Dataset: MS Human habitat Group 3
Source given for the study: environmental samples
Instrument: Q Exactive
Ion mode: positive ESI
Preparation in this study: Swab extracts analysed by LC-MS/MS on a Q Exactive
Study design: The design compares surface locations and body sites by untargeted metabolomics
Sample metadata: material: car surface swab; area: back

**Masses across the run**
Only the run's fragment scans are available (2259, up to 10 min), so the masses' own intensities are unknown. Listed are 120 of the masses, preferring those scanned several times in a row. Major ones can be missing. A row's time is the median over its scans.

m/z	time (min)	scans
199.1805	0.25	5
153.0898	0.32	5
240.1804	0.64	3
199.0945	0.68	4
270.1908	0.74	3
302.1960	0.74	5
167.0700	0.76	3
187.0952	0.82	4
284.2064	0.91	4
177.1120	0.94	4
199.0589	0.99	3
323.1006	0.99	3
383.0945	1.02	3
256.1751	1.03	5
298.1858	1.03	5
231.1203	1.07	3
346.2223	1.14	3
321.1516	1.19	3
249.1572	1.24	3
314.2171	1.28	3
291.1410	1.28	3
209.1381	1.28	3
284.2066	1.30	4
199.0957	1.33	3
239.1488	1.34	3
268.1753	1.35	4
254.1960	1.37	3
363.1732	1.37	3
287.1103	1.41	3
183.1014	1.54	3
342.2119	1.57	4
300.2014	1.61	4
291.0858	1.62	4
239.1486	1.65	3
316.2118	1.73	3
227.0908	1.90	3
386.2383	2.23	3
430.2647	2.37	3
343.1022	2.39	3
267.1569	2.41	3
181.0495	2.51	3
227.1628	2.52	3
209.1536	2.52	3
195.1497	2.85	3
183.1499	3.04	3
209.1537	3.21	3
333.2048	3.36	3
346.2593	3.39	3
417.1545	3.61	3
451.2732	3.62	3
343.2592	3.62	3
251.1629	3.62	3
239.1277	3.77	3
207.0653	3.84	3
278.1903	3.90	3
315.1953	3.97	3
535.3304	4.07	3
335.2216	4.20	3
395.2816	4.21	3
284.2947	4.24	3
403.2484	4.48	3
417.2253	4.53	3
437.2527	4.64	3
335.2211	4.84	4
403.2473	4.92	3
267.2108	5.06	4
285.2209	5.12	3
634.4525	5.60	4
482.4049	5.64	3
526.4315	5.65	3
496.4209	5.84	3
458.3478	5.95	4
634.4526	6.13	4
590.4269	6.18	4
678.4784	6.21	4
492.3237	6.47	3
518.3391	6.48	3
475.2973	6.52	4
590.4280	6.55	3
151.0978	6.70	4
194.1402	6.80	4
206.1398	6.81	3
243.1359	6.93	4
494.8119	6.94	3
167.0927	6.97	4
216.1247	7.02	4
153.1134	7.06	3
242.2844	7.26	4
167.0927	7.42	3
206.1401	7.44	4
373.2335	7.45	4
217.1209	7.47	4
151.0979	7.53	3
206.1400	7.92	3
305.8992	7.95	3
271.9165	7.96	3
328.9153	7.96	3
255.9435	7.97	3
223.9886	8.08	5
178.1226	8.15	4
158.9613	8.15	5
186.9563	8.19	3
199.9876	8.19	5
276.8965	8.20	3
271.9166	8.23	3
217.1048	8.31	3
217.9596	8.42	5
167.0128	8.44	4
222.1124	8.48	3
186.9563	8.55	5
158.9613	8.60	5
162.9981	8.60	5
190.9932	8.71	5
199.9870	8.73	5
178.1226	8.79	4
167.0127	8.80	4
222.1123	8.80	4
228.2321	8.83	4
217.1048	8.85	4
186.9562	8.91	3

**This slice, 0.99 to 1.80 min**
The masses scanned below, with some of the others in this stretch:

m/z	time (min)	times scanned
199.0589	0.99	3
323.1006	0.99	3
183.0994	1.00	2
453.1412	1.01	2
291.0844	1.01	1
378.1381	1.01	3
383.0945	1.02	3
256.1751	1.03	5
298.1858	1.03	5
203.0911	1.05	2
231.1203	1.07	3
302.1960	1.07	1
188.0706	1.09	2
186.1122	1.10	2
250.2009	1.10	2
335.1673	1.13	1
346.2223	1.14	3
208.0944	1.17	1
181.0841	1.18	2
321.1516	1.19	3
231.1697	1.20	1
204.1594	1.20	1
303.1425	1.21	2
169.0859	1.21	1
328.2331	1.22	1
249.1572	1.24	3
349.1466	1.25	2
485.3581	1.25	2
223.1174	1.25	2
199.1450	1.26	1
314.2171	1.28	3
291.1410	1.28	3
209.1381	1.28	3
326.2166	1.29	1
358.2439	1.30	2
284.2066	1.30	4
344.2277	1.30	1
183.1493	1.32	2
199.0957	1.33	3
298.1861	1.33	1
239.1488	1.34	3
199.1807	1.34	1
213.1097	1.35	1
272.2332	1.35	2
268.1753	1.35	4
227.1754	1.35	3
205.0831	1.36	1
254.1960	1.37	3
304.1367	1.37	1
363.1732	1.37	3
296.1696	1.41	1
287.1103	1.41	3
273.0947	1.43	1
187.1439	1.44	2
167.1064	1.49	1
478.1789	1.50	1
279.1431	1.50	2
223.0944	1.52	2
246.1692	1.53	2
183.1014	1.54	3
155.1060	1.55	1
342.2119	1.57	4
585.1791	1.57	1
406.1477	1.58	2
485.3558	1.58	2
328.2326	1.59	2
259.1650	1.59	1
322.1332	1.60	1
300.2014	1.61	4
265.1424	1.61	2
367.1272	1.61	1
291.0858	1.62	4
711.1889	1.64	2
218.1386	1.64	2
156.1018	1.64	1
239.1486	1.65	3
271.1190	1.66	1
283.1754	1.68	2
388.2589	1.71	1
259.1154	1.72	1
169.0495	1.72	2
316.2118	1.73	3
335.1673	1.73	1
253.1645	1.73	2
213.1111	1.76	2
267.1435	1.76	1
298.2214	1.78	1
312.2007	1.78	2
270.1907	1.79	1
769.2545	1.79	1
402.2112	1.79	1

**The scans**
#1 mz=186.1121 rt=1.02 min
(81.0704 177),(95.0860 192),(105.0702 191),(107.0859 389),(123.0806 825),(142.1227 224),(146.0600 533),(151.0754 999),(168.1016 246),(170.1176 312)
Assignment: The ion is C9H16NO3+. Estimated probability 0.99.
Peaks: m/z 168.1016 C9H14NO2+ loss of H2O; m/z 151.0754 C9H11O2+ loss of H2O + NH3; m/z 123.0806 C8H11O+ loss of CH5NO2; m/z 107.0859 C8H11+ loss of CH5NO3; m/z 105.0702 C8H9+; m/z 95.0860 C7H11+ loss of C2H5NO3; m/z 81.0704 C6H9+

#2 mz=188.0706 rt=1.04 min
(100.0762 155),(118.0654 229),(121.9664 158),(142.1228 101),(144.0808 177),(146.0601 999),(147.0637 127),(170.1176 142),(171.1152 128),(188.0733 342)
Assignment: The ion is C11H10NO2+. Estimated probability 1.00.
Peaks: m/z 146.0601 C9H8NO+ loss of C2H2O; m/z 144.0808 C10H10N+ loss of CO2; m/z 118.0654 C8H8N+ loss of C3H2O2

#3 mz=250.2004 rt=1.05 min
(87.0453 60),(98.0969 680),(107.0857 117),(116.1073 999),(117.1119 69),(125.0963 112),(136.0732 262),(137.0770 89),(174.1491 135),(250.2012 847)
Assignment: Ion C12H28NO4+, likely [M+H]+ of C12H27NO4; structure open. Estimated probability 0.90. Class: Organooxygen compounds.
Peaks: m/z 250.2012 precursor; m/z 174.1491 C9H20NO2+ loss of C3H8O2; m/z 125.0963 C8H13O+; m/z 116.1073 C6H14NO+; m/z 107.0857 C8H11+; m/z 98.0969 C6H12N+

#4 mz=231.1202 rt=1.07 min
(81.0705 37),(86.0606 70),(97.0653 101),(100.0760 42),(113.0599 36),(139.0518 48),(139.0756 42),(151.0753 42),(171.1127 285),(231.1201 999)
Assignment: Ion formula probably C9H20NaO5+. This ion alone may not settle the call.

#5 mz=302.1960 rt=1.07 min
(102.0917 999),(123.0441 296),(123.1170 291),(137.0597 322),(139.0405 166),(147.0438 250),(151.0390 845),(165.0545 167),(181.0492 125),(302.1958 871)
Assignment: [M+H]+ of C15H27NO5; best candidate, uncertain: CC1(C)CC(OC(=O)CCC(=O)O)CC(C)(C)N1CCO. Estimated probability 0.68.
Peaks: m/z 302.1958 precursor; m/z 165.0545 C9H9O3+; m/z 151.0390 C8H7O3+; m/z 147.0438 C9H7O2+; m/z 137.0597 C8H9O2+; m/z 123.1170 C9H15+; m/z 123.0441 C7H7O2+; m/z 102.0917 C5H12NO+
Possible structures for C15H27NO5 [M+H]+ (probability): CC1(C)CC(OC(=O)CCC(=O)O)CC(C)(C)N1CCO: 0.68; not listed: 0.32

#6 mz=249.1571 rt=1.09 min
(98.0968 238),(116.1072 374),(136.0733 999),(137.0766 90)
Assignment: The ion is C12H22N2NaO2+. Estimated probability 0.96.
Peaks: m/z 136.0733 C6H11NNaO+; m/z 116.1072 C6H14NO+; m/z 98.0968 C6H12N+

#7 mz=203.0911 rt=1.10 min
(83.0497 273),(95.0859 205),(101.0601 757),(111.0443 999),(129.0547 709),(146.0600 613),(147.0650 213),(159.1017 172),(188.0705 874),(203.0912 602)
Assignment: Ion formula probably C9H15O5+. Estimated probability 0.62.
Peaks: m/z 203.0912 precursor; m/z 159.1017 C8H15O3+ loss of CO2; m/z 129.0547 C6H9O3+ loss of C3H6O2; m/z 111.0443 C6H7O2+ loss of C3H8O3; m/z 101.0601 C5H9O2+; m/z 95.0859 C7H11+; m/z 83.0497 C5H7O+

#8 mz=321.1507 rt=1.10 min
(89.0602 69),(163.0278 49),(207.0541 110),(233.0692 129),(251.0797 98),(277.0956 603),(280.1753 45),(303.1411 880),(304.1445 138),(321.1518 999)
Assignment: Mass differences fit H2O to 303.1411. Fragments with one fitting formula: 89.0602 C4H9O2+. Formula: undetermined. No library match.

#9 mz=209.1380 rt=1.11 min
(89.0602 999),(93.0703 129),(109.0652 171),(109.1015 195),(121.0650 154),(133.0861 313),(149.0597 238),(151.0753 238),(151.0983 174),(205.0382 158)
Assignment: Ion C9H21O5+, likely [M+H]+ of C9H20O5; structure open. Estimated probability 0.92.
Peaks: m/z 121.0650 C8H9O+; m/z 109.1015 C8H13+; m/z 109.0652 C7H9O+; m/z 93.0703 C7H9+; m/z 89.0602 C4H9O2+
Possible structures for C9H20O5 [M+H]+ (probability): COCCOCCOCCOCCO: 0.28; 3-[2-[2-(2-hydroxyethoxy)ethoxy]ethoxy]propan-1-ol, OCCCOCCOCCOCCO (in silico): 0.04; not listed: 0.68

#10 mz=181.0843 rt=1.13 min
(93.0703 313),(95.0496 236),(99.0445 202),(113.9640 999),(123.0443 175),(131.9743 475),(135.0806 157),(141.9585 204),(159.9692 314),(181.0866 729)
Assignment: Ion formula probably C10H13O3+.

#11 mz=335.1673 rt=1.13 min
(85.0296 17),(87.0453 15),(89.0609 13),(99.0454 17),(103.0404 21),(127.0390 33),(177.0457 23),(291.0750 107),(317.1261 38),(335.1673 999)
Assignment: Ion formula probably C13H28NaO8+. This ion alone may not settle the call.

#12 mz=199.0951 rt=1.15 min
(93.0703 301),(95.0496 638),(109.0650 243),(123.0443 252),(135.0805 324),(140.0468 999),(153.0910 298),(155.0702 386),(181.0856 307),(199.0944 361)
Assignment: Ion C10H15O4+, likely [M+H]+ of C10H14O4; structure open. This scan alone may not settle the call. Estimated probability 0.83.
Peaks: m/z 199.0944 precursor; m/z 181.0856 C10H13O3+ loss of H2O; m/z 155.0702 C8H11O3+ loss of C2H4O; m/z 153.0910 C9H13O2+ loss of CH2O2; m/z 140.0468 C7H8O3+•; m/z 135.0805 C9H11O+ loss of CH2O2 + H2O; m/z 123.0443 C7H7O2+ loss of C3H8O2; m/z 109.0650 C7H9O+ loss of C3H6O3; m/z 95.0496 C6H7O+; m/z 93.0703 C7H9+

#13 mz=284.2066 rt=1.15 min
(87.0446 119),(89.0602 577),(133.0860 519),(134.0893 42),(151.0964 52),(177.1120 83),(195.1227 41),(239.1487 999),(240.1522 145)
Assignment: [M+NH4]+ of C12H26O6; best candidate, uncertain: 3,6,9,12,15-Pentaoxaheptadecan-1-ol, CCOCCOCCOCCOCCOCCO. Estimated probability 0.55.
Peaks: m/z 239.1487 C10H23O6+ loss of C2H7N; m/z 195.1227 C8H19O5+ loss of C4H11NO; m/z 151.0964 C6H15O4+; m/z 89.0602 C4H9O2+; m/z 87.0446 C4H7O2+
Possible structures for C12H26O6 [M+NH4]+ (probability): 3,6,9,12,15-Pentaoxaheptadecan-1-ol, CCOCCOCCOCCOCCOCCO: 0.55; not listed: 0.45

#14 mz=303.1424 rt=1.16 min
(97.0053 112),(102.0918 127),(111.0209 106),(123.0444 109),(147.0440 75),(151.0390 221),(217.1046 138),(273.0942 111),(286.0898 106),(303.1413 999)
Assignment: Fragments with one fitting formula: 123.0444 C7H7O2+, 102.0918 C5H12NO+. Formula: undetermined. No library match.

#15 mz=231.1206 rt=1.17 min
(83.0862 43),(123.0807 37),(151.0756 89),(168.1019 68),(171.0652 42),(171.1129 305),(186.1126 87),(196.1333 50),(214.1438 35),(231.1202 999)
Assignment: Formula: undetermined. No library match.

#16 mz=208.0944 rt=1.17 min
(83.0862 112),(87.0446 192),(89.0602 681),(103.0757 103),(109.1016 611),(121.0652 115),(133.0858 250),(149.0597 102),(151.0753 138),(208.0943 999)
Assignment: The ion is C9H15NNaO3+. This ion alone may not settle the call. Estimated probability 0.98.
Peaks: m/z 208.0943 precursor; m/z 151.0753 C9H11O2+; m/z 149.0597 C9H9O2+; m/z 121.0652 C8H9O+; m/z 109.1016 C8H13+ loss of CH2NNaO3; m/z 103.0757 C5H11O2+; m/z 89.0602 C4H9O2+; m/z 87.0446 C4H7O2+; m/z 83.0862 C6H11+

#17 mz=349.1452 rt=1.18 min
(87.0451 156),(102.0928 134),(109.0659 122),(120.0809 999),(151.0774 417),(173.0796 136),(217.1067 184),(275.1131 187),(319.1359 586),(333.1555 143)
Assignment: Mass differences fit CH2O to 319.1359. Fragments with one fitting formula: 120.0809 C8H10N+, 87.0451 C4H7O2+. Often a marker: 120.0809 (phenylalanine immonium); isomers are possible. Formula: undetermined. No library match.

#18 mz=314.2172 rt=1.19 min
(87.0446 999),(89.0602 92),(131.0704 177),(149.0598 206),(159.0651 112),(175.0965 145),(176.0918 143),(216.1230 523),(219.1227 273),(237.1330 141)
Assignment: Ion formula probably C13H32NO7+. This spectrum alone may not be enough to confirm it. Estimated probability 0.68.
Peaks: m/z 237.1330 C10H21O6+; m/z 219.1227 C10H19O5+; m/z 216.1230 C10H18NO4+; m/z 159.0651 C7H11O4+; m/z 149.0598 C9H9O2+; m/z 131.0704 C6H11O3+; m/z 89.0602 C4H9O2+; m/z 87.0446 C4H7O2+

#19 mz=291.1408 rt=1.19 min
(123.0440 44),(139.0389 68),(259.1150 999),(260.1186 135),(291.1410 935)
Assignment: Mass differences fit CH4O to 259.1150. Tentative formulas, best first: C17H23O2S+ 0.13. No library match.

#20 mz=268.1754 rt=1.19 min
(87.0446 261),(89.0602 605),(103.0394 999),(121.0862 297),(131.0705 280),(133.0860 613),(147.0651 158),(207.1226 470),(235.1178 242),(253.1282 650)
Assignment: Ion C11H26NO6+, likely [M+NH4]+ of C11H22O6; structure open. Estimated probability 0.78.
Peaks: m/z 207.1226 C9H19O5+ loss of C2H7NO; m/z 147.0651 C6H11O4+; m/z 131.0705 C6H11O3+; m/z 121.0862 C5H13O3+; m/z 103.0394 C4H7O3+; m/z 89.0602 C4H9O2+; m/z 87.0446 C4H7O2+

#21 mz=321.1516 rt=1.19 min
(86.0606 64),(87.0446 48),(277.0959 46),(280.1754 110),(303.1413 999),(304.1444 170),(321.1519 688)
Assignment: Mass differences fit H2O to 303.1413. Fragments with one fitting formula: 86.0606 C4H8NO+. Tentative formulas, best first: C18H25O3S+ 0.35. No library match.

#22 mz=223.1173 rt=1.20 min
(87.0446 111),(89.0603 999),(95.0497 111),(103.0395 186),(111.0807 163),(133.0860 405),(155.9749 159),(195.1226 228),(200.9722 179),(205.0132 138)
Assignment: Ion C9H19O6+, likely [M+H]+ of C9H18O6; structure open. Estimated probability 0.77.
Peaks: m/z 195.1226 C8H19O5+ loss of CO; m/z 111.0807 C7H11O+; m/z 103.0395 C4H7O3+; m/z 95.0497 C6H7O+; m/z 89.0603 C4H9O2+; m/z 87.0446 C4H7O2+

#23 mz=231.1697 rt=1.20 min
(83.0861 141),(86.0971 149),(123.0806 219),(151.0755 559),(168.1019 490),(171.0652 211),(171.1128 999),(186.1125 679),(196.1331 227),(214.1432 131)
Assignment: Ion formula probably C11H23N2O3+. Estimated probability 0.65.
Peaks: m/z 214.1432 C11H20NO3+ loss of NH3; m/z 196.1331 C11H18NO2+ loss of H2O + NH3; m/z 186.1125 C9H16NO3+ loss of C2H7N; m/z 171.1128 C8H15N2O2+ loss of C3H8O; m/z 168.1019 C9H14NO2+; m/z 123.0806 C8H11O+; m/z 86.0971 C5H12N+; m/z 83.0861 C6H11+

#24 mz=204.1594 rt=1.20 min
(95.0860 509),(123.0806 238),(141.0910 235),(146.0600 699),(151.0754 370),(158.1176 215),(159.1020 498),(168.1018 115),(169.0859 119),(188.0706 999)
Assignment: Ion formula probably C10H22NO3+. Much of the strong signal is not assigned to this ion.

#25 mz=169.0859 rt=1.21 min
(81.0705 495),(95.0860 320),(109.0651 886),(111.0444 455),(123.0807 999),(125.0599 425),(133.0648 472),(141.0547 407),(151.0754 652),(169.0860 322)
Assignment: The ion is C9H13O3+. Estimated probability 1.00.
Peaks: m/z 169.0860 precursor; m/z 151.0754 C9H11O2+ loss of H2O; m/z 141.0547 C7H9O3+ loss of C2H4; m/z 133.0648 C9H9O+ loss of 2 H2O; m/z 125.0599 C7H9O2+ loss of C2H4O; m/z 123.0807 C8H11O+ loss of CH2O2; m/z 111.0444 C6H7O2+ loss of C3H6O; m/z 109.0651 C7H9O+ loss of C2H4O2; m/z 95.0860 C7H11+ loss of C2H2O3; m/z 81.0705 C6H9+ loss of C3H4O3
Possible structures for C9H12O3 [M+H]+ (probability): 3-methyl-2-(3-oxobutyl)-2H-furan-5-one, CC(=O)CCC1OC(=O)C=C1C: 0.18; Epoxyoxophorone, CC1(C)CC(=O)C2OC2(C)C1=O: 0.04; 2-(3-oxobutyl)cyclopentane-1,3-dione, CC(=O)CCC1C(=O)CCC1=O: 0.03; CC(=O)CCC1=C(C)COC1=O (in silico): 0.03; not listed: 0.72

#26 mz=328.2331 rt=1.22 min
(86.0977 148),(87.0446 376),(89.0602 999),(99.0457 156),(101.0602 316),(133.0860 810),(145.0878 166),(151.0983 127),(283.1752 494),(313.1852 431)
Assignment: Ion C14H34NO7+, likely [M+NH4]+ of C14H30O7; structure open. Estimated probability 0.81. Class: Organooxygen compounds. This scan alone may not settle the call.
Peaks: m/z 283.1752 C12H27O7+ loss of C2H7N; m/z 101.0602 C5H9O2+; m/z 89.0602 C4H9O2+; m/z 87.0446 C4H7O2+
Possible structures for C14H30O7 [M+NH4]+ (probability): CCOCCOCCOCCOCCOCCOCCO: 0.31; CCC(O)COCCOCCOCCOCCOCCO: 0.03; not listed: 0.66

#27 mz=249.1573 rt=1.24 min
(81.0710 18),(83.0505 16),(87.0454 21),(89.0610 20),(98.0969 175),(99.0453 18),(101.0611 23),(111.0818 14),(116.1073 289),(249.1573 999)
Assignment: Ion formula probably C12H22N2NaO2+. Estimated probability 0.51.
Peaks: m/z 249.1573 precursor; m/z 116.1073 C6H14NO+; m/z 98.0969 C6H12N+

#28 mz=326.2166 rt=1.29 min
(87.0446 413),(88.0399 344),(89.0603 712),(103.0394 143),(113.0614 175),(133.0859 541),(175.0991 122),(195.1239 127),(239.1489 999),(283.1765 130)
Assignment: Tentative formulas, best first: C14H32NO7+ 0.69. If C14H32NO7+: assigned ions: 283.1765 C12H27O7+, 239.1489 C10H23O6+, 195.1239 C8H19O5+, 103.0394 C4H7O3+, 89.0603 C4H9O2+, 87.0446 C4H7O2+. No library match.

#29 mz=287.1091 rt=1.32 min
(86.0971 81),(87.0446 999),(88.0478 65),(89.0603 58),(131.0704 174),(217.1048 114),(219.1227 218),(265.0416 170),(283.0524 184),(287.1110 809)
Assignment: Ion formula probably C11H20NaO7+. Estimated probability 0.79.
Peaks: m/z 287.1110 precursor; m/z 219.1227 C10H19O5+ loss of CHNaO2; m/z 217.1048 C8H18NaO5+ loss of C3H2O2; m/z 131.0704 C6H11O3+; m/z 89.0603 C4H9O2+; m/z 87.0446 C4H7O2+

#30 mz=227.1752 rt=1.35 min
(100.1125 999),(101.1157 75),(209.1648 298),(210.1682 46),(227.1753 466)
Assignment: The ion is C12H23N2O2+. Estimated probability 1.00.
Peaks: m/z 227.1753 precursor; m/z 209.1648 C12H21N2O+ loss of H2O; m/z 100.1125 C6H14N+

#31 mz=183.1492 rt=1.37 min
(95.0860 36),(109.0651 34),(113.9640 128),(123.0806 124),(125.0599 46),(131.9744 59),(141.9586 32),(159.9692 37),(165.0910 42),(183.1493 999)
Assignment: Fragments with one fitting formula: 109.0651 C7H9O+, 95.0860 C7H11+. Formula: undetermined. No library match.

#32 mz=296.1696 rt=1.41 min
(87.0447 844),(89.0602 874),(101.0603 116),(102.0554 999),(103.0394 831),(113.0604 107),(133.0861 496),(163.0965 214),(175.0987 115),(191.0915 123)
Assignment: Ion C12H26NO7+, likely [M+H]+ of C12H25NO7; structure open. Estimated probability 0.91.
Peaks: m/z 191.0915 C8H15O5+; m/z 175.0987 C11H13NO+•; m/z 163.0965 C7H15O4+; m/z 113.0604 C6H9O2+; m/z 103.0394 C4H7O3+; m/z 102.0554 C4H8NO2+; m/z 101.0603 C5H9O2+; m/z 89.0602 C4H9O2+; m/z 87.0447 C4H7O2+
Possible structures for C12H25NO7 [M+H]+ (probability): NCC(=O)OCCOCCOCCOCCOCCO (in silico): 0.07; NC(=O)COCCOCCOCCOCCOCCO: 0.04; not listed: 0.89

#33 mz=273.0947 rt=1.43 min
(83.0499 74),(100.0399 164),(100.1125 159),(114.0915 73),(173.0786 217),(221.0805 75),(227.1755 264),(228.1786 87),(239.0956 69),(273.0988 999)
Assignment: Fragments with one fitting formula: 100.0399 C4H6NO2+, 83.0499 C5H7O+. Formula: undetermined. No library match.

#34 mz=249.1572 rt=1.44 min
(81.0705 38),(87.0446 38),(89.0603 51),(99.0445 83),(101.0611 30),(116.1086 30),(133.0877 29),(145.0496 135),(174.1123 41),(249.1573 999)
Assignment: The ion is C12H22N2NaO2+. This ion alone may not settle the call. Estimated probability 0.94.
Peaks: m/z 249.1573 precursor; m/z 99.0445 C5H7O2+; m/z 87.0446 C4H7O2+; m/z 81.0705 C6H9+

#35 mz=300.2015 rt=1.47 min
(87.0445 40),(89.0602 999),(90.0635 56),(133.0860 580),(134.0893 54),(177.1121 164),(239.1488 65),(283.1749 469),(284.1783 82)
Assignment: [M+NH4]+ of C12H26O7: Hexaethylene glycol, OCCOCCOCCOCCOCCOCCO. Estimated probability 0.93. Class: Organooxygen compounds.
Peaks: m/z 283.1749 C12H27O7+ loss of NH3; m/z 239.1488 C10H23O6+ (*OCCOCCOCCOCCOCCO); m/z 89.0602 C4H9O2+ (*CCOCCO); m/z 87.0445 C4H7O2+
Possible structures for C12H26O7 [M+NH4]+ (probability): Hexaethylene glycol, OCCOCCOCCOCCOCCOCCO: 0.93; not listed: 0.07

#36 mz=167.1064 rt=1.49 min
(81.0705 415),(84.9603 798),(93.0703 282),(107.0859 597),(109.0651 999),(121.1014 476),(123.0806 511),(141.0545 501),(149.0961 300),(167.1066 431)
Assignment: Ion C10H15O2+, likely [M+H]+ of C10H14O2; structure open. Estimated probability 0.90.
Peaks: m/z 167.1066 precursor; m/z 149.0961 C10H13O+ loss of H2O; m/z 123.0806 C8H11O+ loss of C2H4O; m/z 121.1014 C9H13+ loss of CH2O2; m/z 109.0651 C7H9O+ loss of C3H6O; m/z 107.0859 C8H11+ loss of C2H4O2; m/z 93.0703 C7H9+ loss of C3H6O2; m/z 81.0705 C6H9+ loss of C4H6O2

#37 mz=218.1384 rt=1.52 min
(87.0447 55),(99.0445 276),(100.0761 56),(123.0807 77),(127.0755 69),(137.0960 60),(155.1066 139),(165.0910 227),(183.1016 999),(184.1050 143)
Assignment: Ion C10H20NO4+, likely [M+NH4]+ of C10H16O4; structure open. Estimated probability 0.98.
Peaks: m/z 183.1016 C10H15O3+ loss of H2O + NH3; m/z 165.0910 C10H13O2+ loss of 2 H2O + NH3; m/z 155.1066 C9H15O2+ loss of CH5NO2; m/z 137.0960 C9H13O+; m/z 127.0755 C7H11O2+ loss of C3H9NO2; m/z 123.0807 C8H11O+; m/z 99.0445 C5H7O2+; m/z 87.0447 C4H7O2+
Possible structures for C10H16O4 [M+NH4]+ (probability): 6,9-dioxo-decanoic acid, CC(=O)CCC(=O)CCCCC(=O)O: 0.18; not listed: 0.82

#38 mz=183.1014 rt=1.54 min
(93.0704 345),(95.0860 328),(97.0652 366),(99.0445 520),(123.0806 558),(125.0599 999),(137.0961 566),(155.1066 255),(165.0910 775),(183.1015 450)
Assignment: The ion is C10H15O3+. Estimated probability 1.00.
Peaks: m/z 183.1015 precursor; m/z 165.0910 C10H13O2+ loss of H2O; m/z 155.1066 C9H15O2+ loss of CO; m/z 137.0961 C9H13O+ loss of CH2O2; m/z 125.0599 C7H9O2+ loss of C3H6O; m/z 123.0806 C8H11O+ loss of C2H4O2; m/z 99.0445 C5H7O2+ loss of C5H8O; m/z 97.0652 C6H9O+ loss of C4H6O2; m/z 95.0860 C7H11+ loss of C3H4O3; m/z 93.0704 C7H9+ loss of C3H6O3

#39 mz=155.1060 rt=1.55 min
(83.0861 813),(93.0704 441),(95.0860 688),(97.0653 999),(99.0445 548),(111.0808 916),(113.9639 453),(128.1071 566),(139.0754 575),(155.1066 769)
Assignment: Mass differences fit C4H8 to 99.0445, C2H4O2 to 95.0860. Fragments with one fitting formula: 111.0808 C7H11O+, 99.0445 C5H7O2+, 97.0653 C6H9O+, 95.0860 C7H11+, 93.0704 C7H9+, 83.0861 C6H11+. Formula: undetermined. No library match.

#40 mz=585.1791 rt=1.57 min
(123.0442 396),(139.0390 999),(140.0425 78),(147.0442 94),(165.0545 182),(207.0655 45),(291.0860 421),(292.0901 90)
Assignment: The ion is C26H33O15+. Estimated probability 1.00. Class: Flavonoids.
Peaks: m/z 291.0860 C15H15O6+; m/z 207.0655 C11H11O4+; m/z 165.0545 C9H9O3+; m/z 147.0442 C9H7O2+; m/z 139.0390 C7H7O3+; m/z 123.0442 C7H7O2+

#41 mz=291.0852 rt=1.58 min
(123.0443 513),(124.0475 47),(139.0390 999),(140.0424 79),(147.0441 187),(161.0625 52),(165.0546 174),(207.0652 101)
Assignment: Level 2: epicatechin | C15H14O6 | [M+H]+ | Oc1cc(O)c2c(c1)OC(c1ccc(O)c(O)c1)C(O)C2 Could also be 3`,4,4`,5,7-Pentahydroxyflavan (Oc1cc(O)c2c(c1)OC(c1ccc(O)c(O)c1)CC2O).
Peaks: m/z 207.0652 C11H11O4+ loss of C4H4O2; m/z 165.0546 C9H9O3+; m/z 147.0441 C9H7O2+; m/z 139.0390 C7H7O3+; m/z 123.0443 C7H7O2+

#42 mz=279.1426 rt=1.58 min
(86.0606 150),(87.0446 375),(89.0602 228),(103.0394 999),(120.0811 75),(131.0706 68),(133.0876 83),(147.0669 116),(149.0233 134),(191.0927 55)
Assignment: Ion formula probably C12H23O7+. This scan alone may not settle the call. Estimated probability 0.51.
Peaks: m/z 191.0927 C8H15O5+ loss of C4H8O2; m/z 149.0233 C8H5O3+; m/z 131.0706 C6H11O3+; m/z 103.0394 C4H7O3+; m/z 89.0602 C4H9O2+; m/z 87.0446 C4H7O2+
Possible structures for C12H22O7 [M+H]+ (probability): 1,4,7,10,13,16-hexaoxacyclooctadecan-2-one, O=C1COCCOCCOCCOCCOCCO1: 0.13; not listed: 0.87

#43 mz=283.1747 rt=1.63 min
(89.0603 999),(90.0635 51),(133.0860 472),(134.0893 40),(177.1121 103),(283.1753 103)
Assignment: Elutes with scan 35, and together they fit one molecule, C12H26O7, as [M+NH4]+ there and [M+H]+ here. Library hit: Hexaethylene glycol; C12H26O7; [M+H]+; O(CCOCCO)CCOCCOCCOCCO. Belongs to Organooxygen compounds.
Peaks: m/z 283.1753 precursor; m/z 177.1121 C8H17O4+ (*CCOCCOCCOCCO); m/z 89.0603 C4H9O2+ (*CCOCCO)

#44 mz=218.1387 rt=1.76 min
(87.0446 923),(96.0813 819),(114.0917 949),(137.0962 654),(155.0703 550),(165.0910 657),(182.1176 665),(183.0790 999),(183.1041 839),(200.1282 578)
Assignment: Ion formula probably C10H20NO4+. Estimated probability 0.85.
Peaks: m/z 200.1282 C10H18NO3+ loss of H2O; m/z 182.1176 C10H16NO2+ loss of 2 H2O; m/z 165.0910 C10H13O2+ loss of 2 H2O + NH3; m/z 155.0703 C8H11O3+; m/z 137.0962 C9H13O+; m/z 114.0917 C6H12NO+; m/z 96.0813 C6H10N+; m/z 87.0446 C4H7O2+

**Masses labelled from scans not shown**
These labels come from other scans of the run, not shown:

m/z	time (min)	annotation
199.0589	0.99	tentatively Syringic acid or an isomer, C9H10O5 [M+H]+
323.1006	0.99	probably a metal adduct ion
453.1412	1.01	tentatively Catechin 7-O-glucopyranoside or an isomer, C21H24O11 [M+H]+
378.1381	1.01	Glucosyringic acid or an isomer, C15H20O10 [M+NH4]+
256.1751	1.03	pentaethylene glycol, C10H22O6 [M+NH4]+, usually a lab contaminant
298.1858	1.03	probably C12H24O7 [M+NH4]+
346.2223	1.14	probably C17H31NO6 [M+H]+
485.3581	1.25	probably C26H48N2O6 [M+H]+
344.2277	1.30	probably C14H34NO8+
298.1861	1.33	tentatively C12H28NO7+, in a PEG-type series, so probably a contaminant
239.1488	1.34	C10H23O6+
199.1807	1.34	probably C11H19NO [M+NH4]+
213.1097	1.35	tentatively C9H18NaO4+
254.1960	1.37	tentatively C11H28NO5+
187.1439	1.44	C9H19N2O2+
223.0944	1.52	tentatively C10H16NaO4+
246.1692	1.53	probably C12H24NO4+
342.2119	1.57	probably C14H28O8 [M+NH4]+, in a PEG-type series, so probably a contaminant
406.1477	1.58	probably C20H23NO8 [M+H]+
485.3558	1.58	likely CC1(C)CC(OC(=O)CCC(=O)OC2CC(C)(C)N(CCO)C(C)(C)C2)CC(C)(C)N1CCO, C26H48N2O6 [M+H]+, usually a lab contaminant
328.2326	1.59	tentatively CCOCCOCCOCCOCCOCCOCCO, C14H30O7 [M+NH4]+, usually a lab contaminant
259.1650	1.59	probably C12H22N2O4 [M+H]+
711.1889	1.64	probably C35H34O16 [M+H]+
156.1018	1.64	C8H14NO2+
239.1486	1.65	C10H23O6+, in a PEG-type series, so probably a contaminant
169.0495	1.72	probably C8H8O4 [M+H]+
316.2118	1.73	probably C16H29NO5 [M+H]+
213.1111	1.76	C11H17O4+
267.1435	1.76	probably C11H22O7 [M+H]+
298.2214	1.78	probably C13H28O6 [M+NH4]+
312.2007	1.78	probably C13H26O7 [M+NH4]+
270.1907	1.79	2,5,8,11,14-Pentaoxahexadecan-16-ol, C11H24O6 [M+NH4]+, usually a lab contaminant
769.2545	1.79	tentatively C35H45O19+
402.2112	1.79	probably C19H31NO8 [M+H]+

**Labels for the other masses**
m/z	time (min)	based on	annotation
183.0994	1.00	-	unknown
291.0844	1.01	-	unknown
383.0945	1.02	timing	probably [M+Na]+ of the molecule that gives 378.1381 (Glucosyringic acid or an isomer)
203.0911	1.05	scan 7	tentatively C9H15O5+
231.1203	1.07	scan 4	tentatively C9H20NaO5+
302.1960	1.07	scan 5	tentatively CC1(C)CC(OC(=O)CCC(=O)O)CC(C)(C)N1CCO, C15H27NO5 [M+H]+, usually a lab contaminant
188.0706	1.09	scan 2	C11H10NO2+
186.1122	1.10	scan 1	C9H16NO3+
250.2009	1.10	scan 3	probably C12H27NO4 [M+H]+
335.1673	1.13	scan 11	tentatively C13H28NaO8+
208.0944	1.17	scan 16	probably C9H15NNaO3+
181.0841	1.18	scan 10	tentatively C10H13O3+
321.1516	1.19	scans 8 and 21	unknown
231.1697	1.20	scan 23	tentatively C11H23N2O3+
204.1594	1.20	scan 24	tentatively C10H22NO3+ (the spectrum may be mixed)
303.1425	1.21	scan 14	unknown
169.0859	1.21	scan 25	C9H13O3+
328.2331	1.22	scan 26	probably C14H30O7 [M+NH4]+, in a PEG-type series, so probably a contaminant
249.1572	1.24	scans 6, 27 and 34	C12H22N2NaO2+
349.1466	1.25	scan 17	unknown
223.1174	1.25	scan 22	probably C9H18O6 [M+H]+
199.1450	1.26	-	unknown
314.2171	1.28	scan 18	tentatively C13H32NO7+
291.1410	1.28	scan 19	unknown
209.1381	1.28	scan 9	probably C9H20O5 [M+H]+
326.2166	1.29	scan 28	unknown
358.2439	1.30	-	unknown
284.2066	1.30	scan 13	tentatively 3,6,9,12,15-Pentaoxaheptadecan-1-ol, C12H26O6 [M+NH4]+, usually a lab contaminant
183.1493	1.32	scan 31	unknown
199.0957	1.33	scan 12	probably C10H14O4 [M+H]+
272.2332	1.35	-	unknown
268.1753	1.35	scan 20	probably C11H22O6 [M+NH4]+
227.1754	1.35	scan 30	C12H23N2O2+
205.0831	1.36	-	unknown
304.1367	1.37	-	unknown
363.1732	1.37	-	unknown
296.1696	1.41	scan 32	probably C12H25NO7 [M+H]+
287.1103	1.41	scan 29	tentatively C11H20NaO7+
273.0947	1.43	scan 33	unknown
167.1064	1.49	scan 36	probably C10H14O2 [M+H]+
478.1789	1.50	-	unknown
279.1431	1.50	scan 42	tentatively C12H23O7+
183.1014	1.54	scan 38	C10H15O3+
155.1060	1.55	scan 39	unknown
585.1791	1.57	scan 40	C26H33O15+
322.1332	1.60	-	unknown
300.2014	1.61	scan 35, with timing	probably [M+NH4]+ of the molecule that gives 283.1754 (putatively Hexaethylene glycol), usually a lab contaminant
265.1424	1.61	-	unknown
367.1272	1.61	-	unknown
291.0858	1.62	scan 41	putatively epicatechin or an isomer, C15H14O6 [M+H]+
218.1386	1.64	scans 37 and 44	probably C10H16O4 [M+NH4]+
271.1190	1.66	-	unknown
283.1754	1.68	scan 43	putatively Hexaethylene glycol, C12H26O7 [M+H]+, usually a lab contaminant
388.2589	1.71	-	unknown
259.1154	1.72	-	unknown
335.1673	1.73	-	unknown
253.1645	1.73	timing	probably [M+H]+ of the molecule that gives 270.1907 (2,5,8,11,14-Pentaoxahexadecan-16-ol), usually a lab contaminant

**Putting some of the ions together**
- At 1.01 min, 2 masses probably come from one molecule, Glucosyringic acid or an isomer (C15H20O10): 378.1381 [M+NH4]+ and 383.0945 [M+Na]+.
- At 1.68 min, 2 masses probably come from one molecule, putatively Hexaethylene glycol (C12H26O7), usually a lab contaminant: 283.1754 [M+H]+ and 300.2014 [M+NH4]+.
- At 1.79 min, 2 masses probably come from one molecule, 2,5,8,11,14-Pentaoxahexadecan-16-ol (C11H24O6), usually a lab contaminant: 270.1907 [M+NH4]+ and 253.1645 [M+H]+.